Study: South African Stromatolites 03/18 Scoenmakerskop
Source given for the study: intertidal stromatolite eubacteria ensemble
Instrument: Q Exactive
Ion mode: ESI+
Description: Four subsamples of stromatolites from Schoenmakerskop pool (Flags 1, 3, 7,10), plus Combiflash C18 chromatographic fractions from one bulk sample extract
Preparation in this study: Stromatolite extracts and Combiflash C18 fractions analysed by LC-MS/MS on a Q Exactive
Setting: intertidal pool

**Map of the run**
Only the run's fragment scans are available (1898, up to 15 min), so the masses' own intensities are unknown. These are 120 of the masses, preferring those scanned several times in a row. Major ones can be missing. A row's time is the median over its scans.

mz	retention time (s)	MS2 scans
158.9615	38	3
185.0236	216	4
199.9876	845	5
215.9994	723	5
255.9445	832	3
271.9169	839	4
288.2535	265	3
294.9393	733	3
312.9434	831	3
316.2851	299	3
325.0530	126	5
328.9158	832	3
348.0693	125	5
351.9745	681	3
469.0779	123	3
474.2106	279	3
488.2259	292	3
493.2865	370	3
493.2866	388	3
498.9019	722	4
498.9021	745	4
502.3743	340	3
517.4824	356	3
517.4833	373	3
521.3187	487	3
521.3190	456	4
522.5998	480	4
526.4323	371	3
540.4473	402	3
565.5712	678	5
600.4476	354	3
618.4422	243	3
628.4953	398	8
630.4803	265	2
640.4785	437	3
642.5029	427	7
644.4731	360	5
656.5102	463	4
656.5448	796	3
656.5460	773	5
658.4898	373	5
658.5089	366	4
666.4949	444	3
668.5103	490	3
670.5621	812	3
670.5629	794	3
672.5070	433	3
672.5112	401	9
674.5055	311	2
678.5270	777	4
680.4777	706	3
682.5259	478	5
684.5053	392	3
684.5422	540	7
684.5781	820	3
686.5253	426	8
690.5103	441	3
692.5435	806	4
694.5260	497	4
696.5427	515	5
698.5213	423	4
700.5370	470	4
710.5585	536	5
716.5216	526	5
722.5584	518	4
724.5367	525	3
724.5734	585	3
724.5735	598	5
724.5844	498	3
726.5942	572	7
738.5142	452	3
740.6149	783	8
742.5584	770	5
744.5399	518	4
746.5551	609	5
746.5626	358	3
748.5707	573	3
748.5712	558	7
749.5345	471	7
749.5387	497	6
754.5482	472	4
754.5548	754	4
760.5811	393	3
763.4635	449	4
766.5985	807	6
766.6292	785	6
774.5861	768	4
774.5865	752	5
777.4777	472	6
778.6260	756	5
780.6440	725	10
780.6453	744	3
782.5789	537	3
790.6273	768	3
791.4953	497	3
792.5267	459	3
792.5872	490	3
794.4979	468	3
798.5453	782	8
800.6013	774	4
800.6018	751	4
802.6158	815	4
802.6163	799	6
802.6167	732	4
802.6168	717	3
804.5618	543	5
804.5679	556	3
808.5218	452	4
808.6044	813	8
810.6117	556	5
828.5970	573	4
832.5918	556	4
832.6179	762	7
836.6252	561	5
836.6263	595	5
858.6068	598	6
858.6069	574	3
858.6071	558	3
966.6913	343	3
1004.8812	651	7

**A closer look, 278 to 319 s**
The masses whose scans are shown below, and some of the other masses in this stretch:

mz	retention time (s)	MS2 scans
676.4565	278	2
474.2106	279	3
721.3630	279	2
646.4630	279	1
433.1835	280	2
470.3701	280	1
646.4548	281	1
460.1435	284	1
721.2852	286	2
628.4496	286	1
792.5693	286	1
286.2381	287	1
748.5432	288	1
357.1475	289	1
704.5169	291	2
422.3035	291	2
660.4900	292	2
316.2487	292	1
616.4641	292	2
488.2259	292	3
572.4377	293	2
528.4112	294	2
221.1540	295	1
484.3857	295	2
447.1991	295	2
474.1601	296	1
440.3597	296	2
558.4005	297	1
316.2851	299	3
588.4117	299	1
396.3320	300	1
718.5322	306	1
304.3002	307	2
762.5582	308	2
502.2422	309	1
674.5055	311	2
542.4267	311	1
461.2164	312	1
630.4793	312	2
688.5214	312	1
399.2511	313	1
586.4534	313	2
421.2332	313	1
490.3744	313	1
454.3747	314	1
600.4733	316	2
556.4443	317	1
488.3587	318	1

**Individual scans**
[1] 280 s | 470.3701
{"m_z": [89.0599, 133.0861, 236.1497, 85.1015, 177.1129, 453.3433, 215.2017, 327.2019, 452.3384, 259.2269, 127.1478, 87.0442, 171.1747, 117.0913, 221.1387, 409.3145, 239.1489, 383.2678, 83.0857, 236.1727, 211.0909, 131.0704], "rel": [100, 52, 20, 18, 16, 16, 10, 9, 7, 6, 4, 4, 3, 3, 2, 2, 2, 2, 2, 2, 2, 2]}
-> Tentatively CCCCCCCCCOCCOCCOCCOCCOCCOCCOCCO (C23H48O8, [M+NH4]+). (p = 0.62).
Peak assignments: 453.3433 C23H49O8+ (loss of NH3) | 327.2019 C14H31O8+ (loss of C9H21N) | 236.1497 C10H22NO5+ | 215.2017 C13H27O2+ | 177.1129 C8H17O4+ | 133.0861 C6H13O3+ | 89.0599 C4H9O2+ | 85.1015 C6H13+
Ranked candidates for C23H48O8 [M+NH4]+: CCCCCCCCCOCCOCCOCCOCCOCCOCCOCCO 0.62 | other 0.38

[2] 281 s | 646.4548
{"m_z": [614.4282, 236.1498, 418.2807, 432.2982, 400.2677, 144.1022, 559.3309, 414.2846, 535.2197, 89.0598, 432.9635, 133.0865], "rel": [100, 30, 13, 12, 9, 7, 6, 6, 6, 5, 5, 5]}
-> Ranked ion formulas (unconfirmed): C34H64NO10+ 0.18. Losses from the precursor: CH4O to 614.4282. Small ions: 144.1022 C7H14NO2+.

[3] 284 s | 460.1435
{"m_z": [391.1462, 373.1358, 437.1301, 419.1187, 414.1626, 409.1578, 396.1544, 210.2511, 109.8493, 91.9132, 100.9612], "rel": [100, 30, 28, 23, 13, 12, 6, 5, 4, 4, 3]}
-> Ranked ion formulas (unconfirmed): C17H27NNaO12+ 0.24.

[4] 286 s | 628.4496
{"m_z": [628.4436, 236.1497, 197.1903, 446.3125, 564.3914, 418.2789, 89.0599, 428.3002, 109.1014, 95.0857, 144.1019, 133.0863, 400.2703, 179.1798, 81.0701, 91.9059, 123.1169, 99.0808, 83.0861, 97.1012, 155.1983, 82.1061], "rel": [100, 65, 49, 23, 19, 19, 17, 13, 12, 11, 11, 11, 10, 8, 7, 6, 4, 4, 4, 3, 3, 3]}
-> Small ions: 144.1019 C7H14NO2+, 133.0863 C6H13O3+, 123.1169 C9H15+, 109.1014 C8H13+, 99.0808 C6H11O+, 97.1012 C7H13+, 95.0857 C7H11+, 89.0599 C4H9O2+, 83.0861 C6H11+, 81.0701 C6H9+. Often a marker: 133.0863 (polyethylene glycol unit), 89.0599 (polyethylene glycol unit); isomers are possible.

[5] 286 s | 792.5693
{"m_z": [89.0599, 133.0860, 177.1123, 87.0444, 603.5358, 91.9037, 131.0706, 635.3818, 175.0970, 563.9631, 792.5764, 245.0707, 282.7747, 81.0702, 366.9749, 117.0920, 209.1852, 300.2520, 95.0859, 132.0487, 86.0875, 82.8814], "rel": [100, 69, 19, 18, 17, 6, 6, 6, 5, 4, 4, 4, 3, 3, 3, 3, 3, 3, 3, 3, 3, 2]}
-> Small ions: 133.0860 C6H13O3+, 131.0706 C6H11O3+, 89.0599 C4H9O2+, 87.0444 C4H7O2+. Often a marker: 133.0860 (polyethylene glycol unit), 89.0599 (polyethylene glycol unit); isomers are possible.

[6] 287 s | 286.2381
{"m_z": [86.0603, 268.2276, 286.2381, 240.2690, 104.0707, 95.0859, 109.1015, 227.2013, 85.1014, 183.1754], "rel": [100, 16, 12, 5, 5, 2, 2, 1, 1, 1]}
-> C16H32NO3+; most likely C16H31NO3 as [M+H]+. No structure assigned. (p = 0.94).
Peak assignments: 286.2381 precursor | 268.2276 C16H30NO2+ (loss of H2O) | 104.0707 C4H10NO2+ (loss of C12H22O) | 86.0603 C4H8NO+

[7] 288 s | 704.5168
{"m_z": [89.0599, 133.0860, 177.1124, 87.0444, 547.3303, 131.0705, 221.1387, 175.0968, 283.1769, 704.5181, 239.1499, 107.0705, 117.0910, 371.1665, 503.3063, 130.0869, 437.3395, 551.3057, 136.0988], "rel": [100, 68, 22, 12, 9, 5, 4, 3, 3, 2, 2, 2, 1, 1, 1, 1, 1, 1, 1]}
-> C34H74NO13+; most likely C34H70O13 as [M+NH4]+. No structure assigned. (p = 0.71).
Peak assignments: 704.5181 precursor | 177.1124 C8H17O4+ | 133.0860 C6H13O3+ | 131.0705 C6H11O3+ | 89.0599 C4H9O2+ | 87.0444 C4H7O2+
Ranked candidates for C34H70O13 [M+NH4]+: CCCCCCCCCCOCCOCCOCCOCCOCCOCCOCCOCCOCCOCCOCCOCCO 0.29 | other 0.71

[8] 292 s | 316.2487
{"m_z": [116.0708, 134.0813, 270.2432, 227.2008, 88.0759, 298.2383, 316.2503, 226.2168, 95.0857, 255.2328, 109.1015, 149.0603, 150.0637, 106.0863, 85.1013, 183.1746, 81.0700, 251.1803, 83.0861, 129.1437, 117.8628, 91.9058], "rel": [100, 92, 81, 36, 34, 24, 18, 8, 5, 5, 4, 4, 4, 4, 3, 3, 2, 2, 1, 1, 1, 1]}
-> Composition C17H34NO4+; not identified further. (p = 1.00).
Peak assignments: 316.2503 precursor | 298.2383 C17H32NO3+ (loss of H2O) | 270.2432 C16H32NO2+ (loss of CH2O2) | 255.2328 C16H31O2+ (loss of CH3NO2) | 227.2008 C14H27O2+ (loss of C3H7NO2) | 226.2168 C14H28NO+ (loss of C3H6O3) | 134.0813 C5H12NO3+ (loss of C12H22O) | 116.0708 C5H10NO2+ | 109.1015 C8H13+ | 95.0857 C7H11+ | 88.0759 C4H10NO+

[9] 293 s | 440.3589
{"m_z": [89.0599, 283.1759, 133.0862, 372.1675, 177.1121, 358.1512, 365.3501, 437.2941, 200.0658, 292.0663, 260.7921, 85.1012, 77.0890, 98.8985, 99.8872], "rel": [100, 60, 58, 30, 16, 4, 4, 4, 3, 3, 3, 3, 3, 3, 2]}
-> C22H50NO7+; most likely C22H46O7 as [M+NH4]+. No structure assigned. (p = 0.96). Likely class: Organooxygen compounds.
Peak assignments: 283.1759 C12H27O7+ (loss of C10H23N) | 177.1121 C8H17O4+ | 133.0862 C6H13O3+ | 89.0599 C4H9O2+
Ranked candidates for C22H46O7 [M+NH4]+: CCCCCCCCC(C)OCCOCCOCCOCCOCCOCCO (in silico) 0.10 | CCCCCC(CCCC)OCCOCCOCCOCCOCCOCCO 0.08 | CCCCCCC(CCC)OCCOCCOCCOCCOCCOCCO 0.06 | CCCCCCCCCCOCCOCCOCCOCCOCCOCCO 0.04 | CCCCCCCC(CC)OCCOCCOCCOCCOCCOCCO (in silico) 0.04 | other 0.68

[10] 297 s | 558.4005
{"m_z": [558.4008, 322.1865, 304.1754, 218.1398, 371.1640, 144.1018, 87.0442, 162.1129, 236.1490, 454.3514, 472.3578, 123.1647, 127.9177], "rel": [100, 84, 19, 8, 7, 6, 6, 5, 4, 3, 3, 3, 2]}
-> Ranked ion formulas (unconfirmed): C30H56NO8+ 0.75. Under C30H56NO8+: peaks explained: 322.1865 C14H28NO7+, 304.1754 C14H26NO6+, 236.1490 C10H22NO5+, 218.1398 C10H20NO4+, 162.1129 C7H16NO3+, 144.1018 C7H14NO2+, 87.0442 C4H7O2+.

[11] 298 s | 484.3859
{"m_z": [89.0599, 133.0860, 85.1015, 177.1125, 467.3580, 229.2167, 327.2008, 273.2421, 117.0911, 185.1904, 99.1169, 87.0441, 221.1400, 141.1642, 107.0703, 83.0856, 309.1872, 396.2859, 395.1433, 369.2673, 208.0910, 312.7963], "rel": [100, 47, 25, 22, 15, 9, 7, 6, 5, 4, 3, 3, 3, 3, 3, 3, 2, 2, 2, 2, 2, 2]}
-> [M+NH4]+ of C24H50O8; a weak lead is CCCCCCCCCCOCCOCCOCCOCCOCCOCCOCCO or something close to it. (p = 0.66). Likely class: Organooxygen compounds.
Peak assignments: 467.3580 C24H51O8+ (loss of NH3) | 327.2008 C14H31O8+ (loss of C10H23N) | 229.2167 C14H29O2+ | 185.1904 C12H25O+ | 177.1125 C8H17O4+ | 133.0860 C6H13O3+ | 117.0911 C6H13O2+ | 89.0599 C4H9O2+ | 85.1015 C6H13+

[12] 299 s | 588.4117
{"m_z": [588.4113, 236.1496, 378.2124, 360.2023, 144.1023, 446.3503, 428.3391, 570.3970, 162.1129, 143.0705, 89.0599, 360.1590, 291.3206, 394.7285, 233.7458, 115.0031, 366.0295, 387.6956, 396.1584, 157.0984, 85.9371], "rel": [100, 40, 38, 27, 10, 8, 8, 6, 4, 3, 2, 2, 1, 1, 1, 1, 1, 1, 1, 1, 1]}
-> Ranked ion formulas (unconfirmed): C31H58NO9+ 0.59. Under C31H58NO9+: assigned ions: 428.3391 C24H46NO5+, 378.2124 C17H32NO8+, 360.2023 C17H30NO7+, 236.1496 C10H22NO5+, 162.1129 C7H16NO3+, 143.0705 C7H11O3+.

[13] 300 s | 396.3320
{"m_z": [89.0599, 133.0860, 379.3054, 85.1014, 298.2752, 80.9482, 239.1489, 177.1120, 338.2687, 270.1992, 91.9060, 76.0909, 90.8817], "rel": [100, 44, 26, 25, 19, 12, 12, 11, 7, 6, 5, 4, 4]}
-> C20H46NO6+; most likely C20H42O6 as [M+NH4]+. No structure assigned. (p = 0.95).
Peak assignments: 379.3054 C20H43O6+ (loss of NH3) | 298.2752 C18H36NO2+ | 239.1489 C10H23O6+ (loss of C10H23N) | 177.1120 C8H17O4+ | 133.0860 C6H13O3+ | 89.0599 C4H9O2+ | 85.1014 C6H13+
Ranked candidates for C20H42O6 [M+NH4]+: 2-[2-[2-[2-(2-decoxyethoxy)ethoxy]ethoxy]ethoxy]ethanol, CCCCCCCCCCOCCOCCOCCOCCOCCO 0.45 | CCCCCCC(C)CCOCCOCCOCCOCCOCCO 0.07 | CCC(C)CCCCCCOCCOCCOCCOCCOCCO 0.06 | CC(C)CCCC(C)CCOCCOCCOCCOCCOCCO 0.05 | CC(C)CCCCCCCOCCOCCOCCOCCOCCO 0.03 | other 0.34

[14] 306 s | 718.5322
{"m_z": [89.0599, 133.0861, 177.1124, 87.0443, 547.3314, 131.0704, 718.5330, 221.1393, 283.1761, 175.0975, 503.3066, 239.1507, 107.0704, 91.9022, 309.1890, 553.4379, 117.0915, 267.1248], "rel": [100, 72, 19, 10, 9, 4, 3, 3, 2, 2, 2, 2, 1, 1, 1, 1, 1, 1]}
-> [M+NH4]+ of C35H72O13; a weak lead is CCCCCCCCCCCOCCOCCOCCOCCOCCOCCOCCOCCOCCOCCOCCOCCO or something close to it. (p = 0.69).
Peak assignments: 718.5330 precursor | 547.3314 C24H51O13+ (loss of C11H25N) | 177.1124 C8H17O4+ | 133.0861 C6H13O3+ | 89.0599 C4H9O2+ | 87.0443 C4H7O2+

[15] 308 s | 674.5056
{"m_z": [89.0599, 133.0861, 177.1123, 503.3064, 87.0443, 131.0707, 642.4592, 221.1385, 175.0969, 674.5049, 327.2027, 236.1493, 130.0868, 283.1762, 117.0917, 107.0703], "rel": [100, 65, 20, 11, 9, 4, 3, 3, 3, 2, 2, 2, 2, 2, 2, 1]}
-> [M+NH4]+ of C33H68O12; a weak lead is CCCCCCCCCCCOCCOCCOCCOCCOCCOCCOCCOCCOCCOCCOCCO or something close to it. (p = 0.59).
Peak assignments: 674.5049 precursor | 503.3064 C22H47O12+ (loss of C11H25N) | 177.1123 C8H17O4+ | 133.0861 C6H13O3+ | 131.0707 C6H11O3+ | 89.0599 C4H9O2+ | 87.0443 C4H7O2+

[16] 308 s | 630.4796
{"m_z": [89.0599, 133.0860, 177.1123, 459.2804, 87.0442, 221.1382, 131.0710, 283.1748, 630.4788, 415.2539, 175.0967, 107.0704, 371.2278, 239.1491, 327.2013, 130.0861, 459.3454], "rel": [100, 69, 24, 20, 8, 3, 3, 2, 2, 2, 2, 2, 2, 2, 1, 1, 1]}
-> C31H68NO11+; most likely C31H64O11 as [M+NH4]+. No structure assigned. (p = 0.99).
Peak assignments: 630.4788 precursor | 459.2804 C20H43O11+ (loss of C11H25N) | 177.1123 C8H17O4+ | 133.0860 C6H13O3+ | 89.0599 C4H9O2+ | 87.0442 C4H7O2+
Ranked candidates for C31H64O11 [M+NH4]+: CCCCCCCCCCCOCCOCCOCCOCCOCCOCCOCCOCCOCCOCCO 0.13 | CCCCCCCCCC(C)OCCOCCOCCOCCOCCOCCOCCOCCOCCOCCO (in silico) 0.03 | other 0.84

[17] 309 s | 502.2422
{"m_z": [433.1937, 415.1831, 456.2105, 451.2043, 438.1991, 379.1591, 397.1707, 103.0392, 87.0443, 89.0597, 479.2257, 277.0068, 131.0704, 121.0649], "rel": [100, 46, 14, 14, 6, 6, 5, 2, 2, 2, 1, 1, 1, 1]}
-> Ranked ion formulas (unconfirmed): C20H41NO11P+ 0.32.

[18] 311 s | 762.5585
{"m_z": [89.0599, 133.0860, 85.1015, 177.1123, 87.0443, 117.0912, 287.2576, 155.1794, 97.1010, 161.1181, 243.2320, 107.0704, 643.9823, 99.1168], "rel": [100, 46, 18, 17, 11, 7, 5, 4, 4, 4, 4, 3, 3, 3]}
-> Ion formula probably C37H80NO14+. (p = 0.60).
Peak assignments: 287.2576 C17H35O3+ | 177.1123 C8H17O4+ | 155.1794 C11H23+ | 133.0860 C6H13O3+ | 117.0912 C6H13O2+ | 97.1010 C7H13+ | 89.0599 C4H9O2+ | 87.0443 C4H7O2+ | 85.1015 C6H13+
Ranked candidates for C37H76O14 [M+NH4]+: CCCCCCCCCCOCC(C)OCCOCCOCCOCCOCCOCCOCCOCCOCCOCCOCCOCCO (in silico) 0.12 | CCCCCCCCCCCOCCOCCOCCOCCOCCOCCOCCOCCOCCOCCOCCOCCOCCO 0.03 | other 0.85

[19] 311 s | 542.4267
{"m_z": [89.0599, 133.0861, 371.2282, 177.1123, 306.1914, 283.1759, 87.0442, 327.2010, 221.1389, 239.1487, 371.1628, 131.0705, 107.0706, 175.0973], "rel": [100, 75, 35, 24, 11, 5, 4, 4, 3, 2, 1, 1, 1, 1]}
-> C27H60NO9+; most likely C27H56O9 as [M+NH4]+. No structure assigned. (p = 0.99).
Peak assignments: 371.2282 C16H35O9+ (loss of C11H25N) | 283.1759 C12H27O7+ | 177.1123 C8H17O4+ | 133.0861 C6H13O3+ | 89.0599 C4H9O2+ | 87.0442 C4H7O2+
Ranked candidates for C27H56O9 [M+NH4]+: CCCCCCCCCCCOCCOCCOCCOCCOCCOCCOCCOCCO 0.18 | CCCCCCCCCC(C)OCCOCCOCCOCCOCCOCCOCCOCCO (in silico) 0.10 | CCCCCCCCC(CC)OCCOCCOCCOCCOCCOCCOCCOCCO (in silico) 0.04 | other 0.68

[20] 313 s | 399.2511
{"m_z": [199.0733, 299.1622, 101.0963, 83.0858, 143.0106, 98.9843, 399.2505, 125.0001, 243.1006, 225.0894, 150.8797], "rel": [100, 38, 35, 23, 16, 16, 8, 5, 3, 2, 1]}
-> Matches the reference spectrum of Tri(butoxyethyl)phosphate. Formula C18H39O7P, ion [M+H]+, structure CCCCOCCOP(=O)(OCCOCCCC)OCCOCCCC.
Peak assignments: 399.2505 precursor | 299.1622 C12H28O6P+ (*OP(=O)(OCCOCCCC)OCCOCCCC) | 243.1006 C8H20O6P+ (loss of C10H20O) | 225.0894 C8H18O5P+ (loss of C10H22O2) | 199.0733 C6H16O5P+ | 143.0106 C2H8O5P+ | 125.0001 C2H6O4P+ | 101.0963 C6H13O+ (*CCOCCCC) | 98.9843 H4O4P+ | 83.0858 C6H11+

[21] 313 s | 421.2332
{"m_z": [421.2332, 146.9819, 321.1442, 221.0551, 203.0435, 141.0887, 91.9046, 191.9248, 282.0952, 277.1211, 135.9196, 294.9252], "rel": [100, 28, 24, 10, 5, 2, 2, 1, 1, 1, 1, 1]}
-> Appears at about the same time as scan 20, and the two masses fit one molecule, C18H39O7P, as [M+H]+ there and [M+Na]+ here. The ion is then C18H39NaO7P+.
Peak assignments: 421.2332 precursor | 321.1442 C12H27NaO6P+ (loss of C6H12O) | 221.0551 C6H15NaO5P+ | 146.9819 C2H5NaO4P+ | 141.0887 C6H14NaO2+
Ranked candidates for C18H39O7P [M+Na]+: Tri(butoxyethyl)phosphate, CCCCOCCOP(=O)(OCCOCCCC)OCCOCCCC 0.14 | other 0.86

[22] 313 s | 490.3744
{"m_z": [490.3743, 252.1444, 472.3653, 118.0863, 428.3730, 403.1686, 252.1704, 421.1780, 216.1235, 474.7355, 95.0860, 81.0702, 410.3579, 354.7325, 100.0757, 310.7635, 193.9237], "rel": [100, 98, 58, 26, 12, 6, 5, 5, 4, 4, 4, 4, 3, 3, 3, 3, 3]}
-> Ion formula probably C26H52NO7+. (p = 0.90).
Peak assignments: 490.3743 precursor | 472.3653 C26H50NO6+ (loss of H2O) | 428.3730 C25H50NO4+ (loss of CH2O3) | 252.1444 C10H22NO6+ | 216.1235 C10H18NO4+ | 118.0863 C5H12NO2+

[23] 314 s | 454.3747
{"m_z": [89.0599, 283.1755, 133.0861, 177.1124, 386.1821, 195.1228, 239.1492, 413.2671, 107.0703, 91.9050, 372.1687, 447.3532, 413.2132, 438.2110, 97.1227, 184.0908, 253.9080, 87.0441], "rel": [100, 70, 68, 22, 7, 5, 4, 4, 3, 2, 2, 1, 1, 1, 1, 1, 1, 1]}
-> C23H52NO7+; most likely C23H48O7 as [M+NH4]+. No structure assigned. (p = 0.98). Likely class: Organooxygen compounds.
Peak assignments: 283.1755 C12H27O7+ (loss of C11H25N) | 239.1492 C10H23O6+ | 195.1228 C8H19O5+ | 177.1124 C8H17O4+ | 133.0861 C6H13O3+ | 89.0599 C4H9O2+
Ranked candidates for C23H48O7 [M+NH4]+: CCCCCCCCCCCOCCOCCOCCOCCOCCOCCO 0.13 | CCCCCCCCCC(C)OCCOCCOCCOCCOCCOCCO (in silico) 0.11 | CCCCCCC(CCCC)OCCOCCOCCOCCOCCOCCO 0.03 | CCCCCCCCC(CC)OCCOCCOCCOCCOCCOCCO (in silico) 0.03 | other 0.70

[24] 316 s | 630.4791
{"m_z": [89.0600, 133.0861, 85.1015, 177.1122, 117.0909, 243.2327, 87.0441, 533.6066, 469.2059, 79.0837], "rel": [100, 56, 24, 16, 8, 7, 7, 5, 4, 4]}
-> [M+NH4]+ of C31H64O11; a weak lead is CCCCCCCCCCCOCCOCCOCCOCCOCCOCCOCCOCCOCCOCCO or something close to it. (p = 0.58).
Peak assignments: 243.2327 C15H31O2+ | 177.1122 C8H17O4+ | 133.0861 C6H13O3+ | 117.0909 C6H13O2+ | 89.0600 C4H9O2+ | 87.0441 C4H7O2+ | 85.1015 C6H13+

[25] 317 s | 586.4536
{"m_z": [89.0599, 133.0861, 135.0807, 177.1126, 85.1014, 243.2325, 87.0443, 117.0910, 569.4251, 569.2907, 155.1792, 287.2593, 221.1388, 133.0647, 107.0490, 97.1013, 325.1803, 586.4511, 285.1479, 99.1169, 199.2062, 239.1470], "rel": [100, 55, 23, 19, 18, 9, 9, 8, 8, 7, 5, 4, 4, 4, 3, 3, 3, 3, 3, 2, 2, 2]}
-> [M+NH4]+ of C29H60O10; a weak lead is CCCCCCCCCCCOCCOCCOCCOCCOCCOCCOCCOCCOCCO or something close to it. (p = 0.69).
Peak assignments: 586.4511 precursor | 569.4251 C29H61O10+ (loss of NH3) | 287.2593 C17H35O3+ | 243.2325 C15H31O2+ | 177.1126 C8H17O4+ | 155.1792 C11H23+ | 135.0807 C9H11O+ | 133.0861 C6H13O3+ | 117.0910 C6H13O2+ | 89.0599 C4H9O2+ | 87.0443 C4H7O2+ | 85.1014 C6H13+

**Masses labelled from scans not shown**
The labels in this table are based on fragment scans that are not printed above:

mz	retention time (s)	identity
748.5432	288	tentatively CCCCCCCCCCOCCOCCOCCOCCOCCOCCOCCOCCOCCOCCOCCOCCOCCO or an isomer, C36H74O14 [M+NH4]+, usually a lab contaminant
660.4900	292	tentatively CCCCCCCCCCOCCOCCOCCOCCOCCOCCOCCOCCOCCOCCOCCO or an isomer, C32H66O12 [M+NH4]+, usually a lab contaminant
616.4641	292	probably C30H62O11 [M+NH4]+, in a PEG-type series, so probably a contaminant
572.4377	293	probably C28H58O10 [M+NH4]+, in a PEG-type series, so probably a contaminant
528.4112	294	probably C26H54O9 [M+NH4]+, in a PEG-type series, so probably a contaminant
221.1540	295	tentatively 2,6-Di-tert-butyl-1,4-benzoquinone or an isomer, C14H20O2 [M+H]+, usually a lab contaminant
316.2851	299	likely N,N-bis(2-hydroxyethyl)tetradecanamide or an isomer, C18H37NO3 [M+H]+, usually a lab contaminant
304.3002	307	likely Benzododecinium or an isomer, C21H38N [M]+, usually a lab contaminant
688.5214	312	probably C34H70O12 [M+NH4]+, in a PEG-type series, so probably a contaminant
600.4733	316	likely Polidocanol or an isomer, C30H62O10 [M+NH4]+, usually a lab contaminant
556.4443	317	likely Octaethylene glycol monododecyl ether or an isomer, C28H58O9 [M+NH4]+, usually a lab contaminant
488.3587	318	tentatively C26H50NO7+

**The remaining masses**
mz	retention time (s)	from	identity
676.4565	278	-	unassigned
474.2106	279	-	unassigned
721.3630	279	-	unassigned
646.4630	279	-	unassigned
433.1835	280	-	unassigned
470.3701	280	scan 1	tentatively CCCCCCCCCOCCOCCOCCOCCOCCOCCOCCO, C23H48O8 [M+NH4]+, usually a lab contaminant
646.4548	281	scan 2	unassigned
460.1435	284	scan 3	unassigned
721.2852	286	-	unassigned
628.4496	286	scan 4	unassigned
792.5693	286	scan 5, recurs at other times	unassigned (perhaps background, or a peak's tail)
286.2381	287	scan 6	probably C16H31NO3 [M+H]+
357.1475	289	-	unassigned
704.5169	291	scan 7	probably C34H70O13 [M+NH4]+, in a PEG-type series, so probably a contaminant
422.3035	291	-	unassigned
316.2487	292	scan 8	C17H34NO4+
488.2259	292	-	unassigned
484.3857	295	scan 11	tentatively CCCCCCCCCCOCCOCCOCCOCCOCCOCCOCCO or an isomer, C24H50O8 [M+NH4]+, usually a lab contaminant
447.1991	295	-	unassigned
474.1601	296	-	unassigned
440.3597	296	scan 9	probably C22H46O7 [M+NH4]+, in a PEG-type series, so probably a contaminant
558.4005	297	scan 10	unassigned
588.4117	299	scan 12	unassigned
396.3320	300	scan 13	probably C20H42O6 [M+NH4]+, in a PEG-type series, so probably a contaminant
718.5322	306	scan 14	tentatively CCCCCCCCCCCOCCOCCOCCOCCOCCOCCOCCOCCOCCOCCOCCOCCO or an isomer, C35H72O13 [M+NH4]+, usually a lab contaminant
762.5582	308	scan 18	tentatively C37H80NO14+, in a PEG-type series, so probably a contaminant
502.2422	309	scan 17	unassigned
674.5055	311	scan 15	tentatively CCCCCCCCCCCOCCOCCOCCOCCOCCOCCOCCOCCOCCOCCOCCO or an isomer, C33H68O12 [M+NH4]+, usually a lab contaminant
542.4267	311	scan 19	probably C27H56O9 [M+NH4]+, in a PEG-type series, so probably a contaminant
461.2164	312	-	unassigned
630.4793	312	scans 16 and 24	tentatively CCCCCCCCCCCOCCOCCOCCOCCOCCOCCOCCOCCOCCOCCO or an isomer, C31H64O11 [M+NH4]+, usually a lab contaminant
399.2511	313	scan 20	putatively Tri(butoxyethyl)phosphate, C18H39O7P [M+H]+, usually a lab contaminant
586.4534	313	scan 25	tentatively CCCCCCCCCCCOCCOCCOCCOCCOCCOCCOCCOCCOCCO or an isomer, C29H60O10 [M+NH4]+, usually a lab contaminant
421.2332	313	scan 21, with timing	probably [M+Na]+ of the molecule that gives 399.2511 (putatively Tri(butoxyethyl)phosphate), usually a lab contaminant
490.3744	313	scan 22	tentatively C26H52NO7+
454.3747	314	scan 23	probably C23H48O7 [M+NH4]+

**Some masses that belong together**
- At 313 s, 2 masses probably come from one molecule, putatively Tri(butoxyethyl)phosphate (C18H39O7P), usually a lab contaminant: 399.2511 [M+H]+ and 421.2332 [M+Na]+.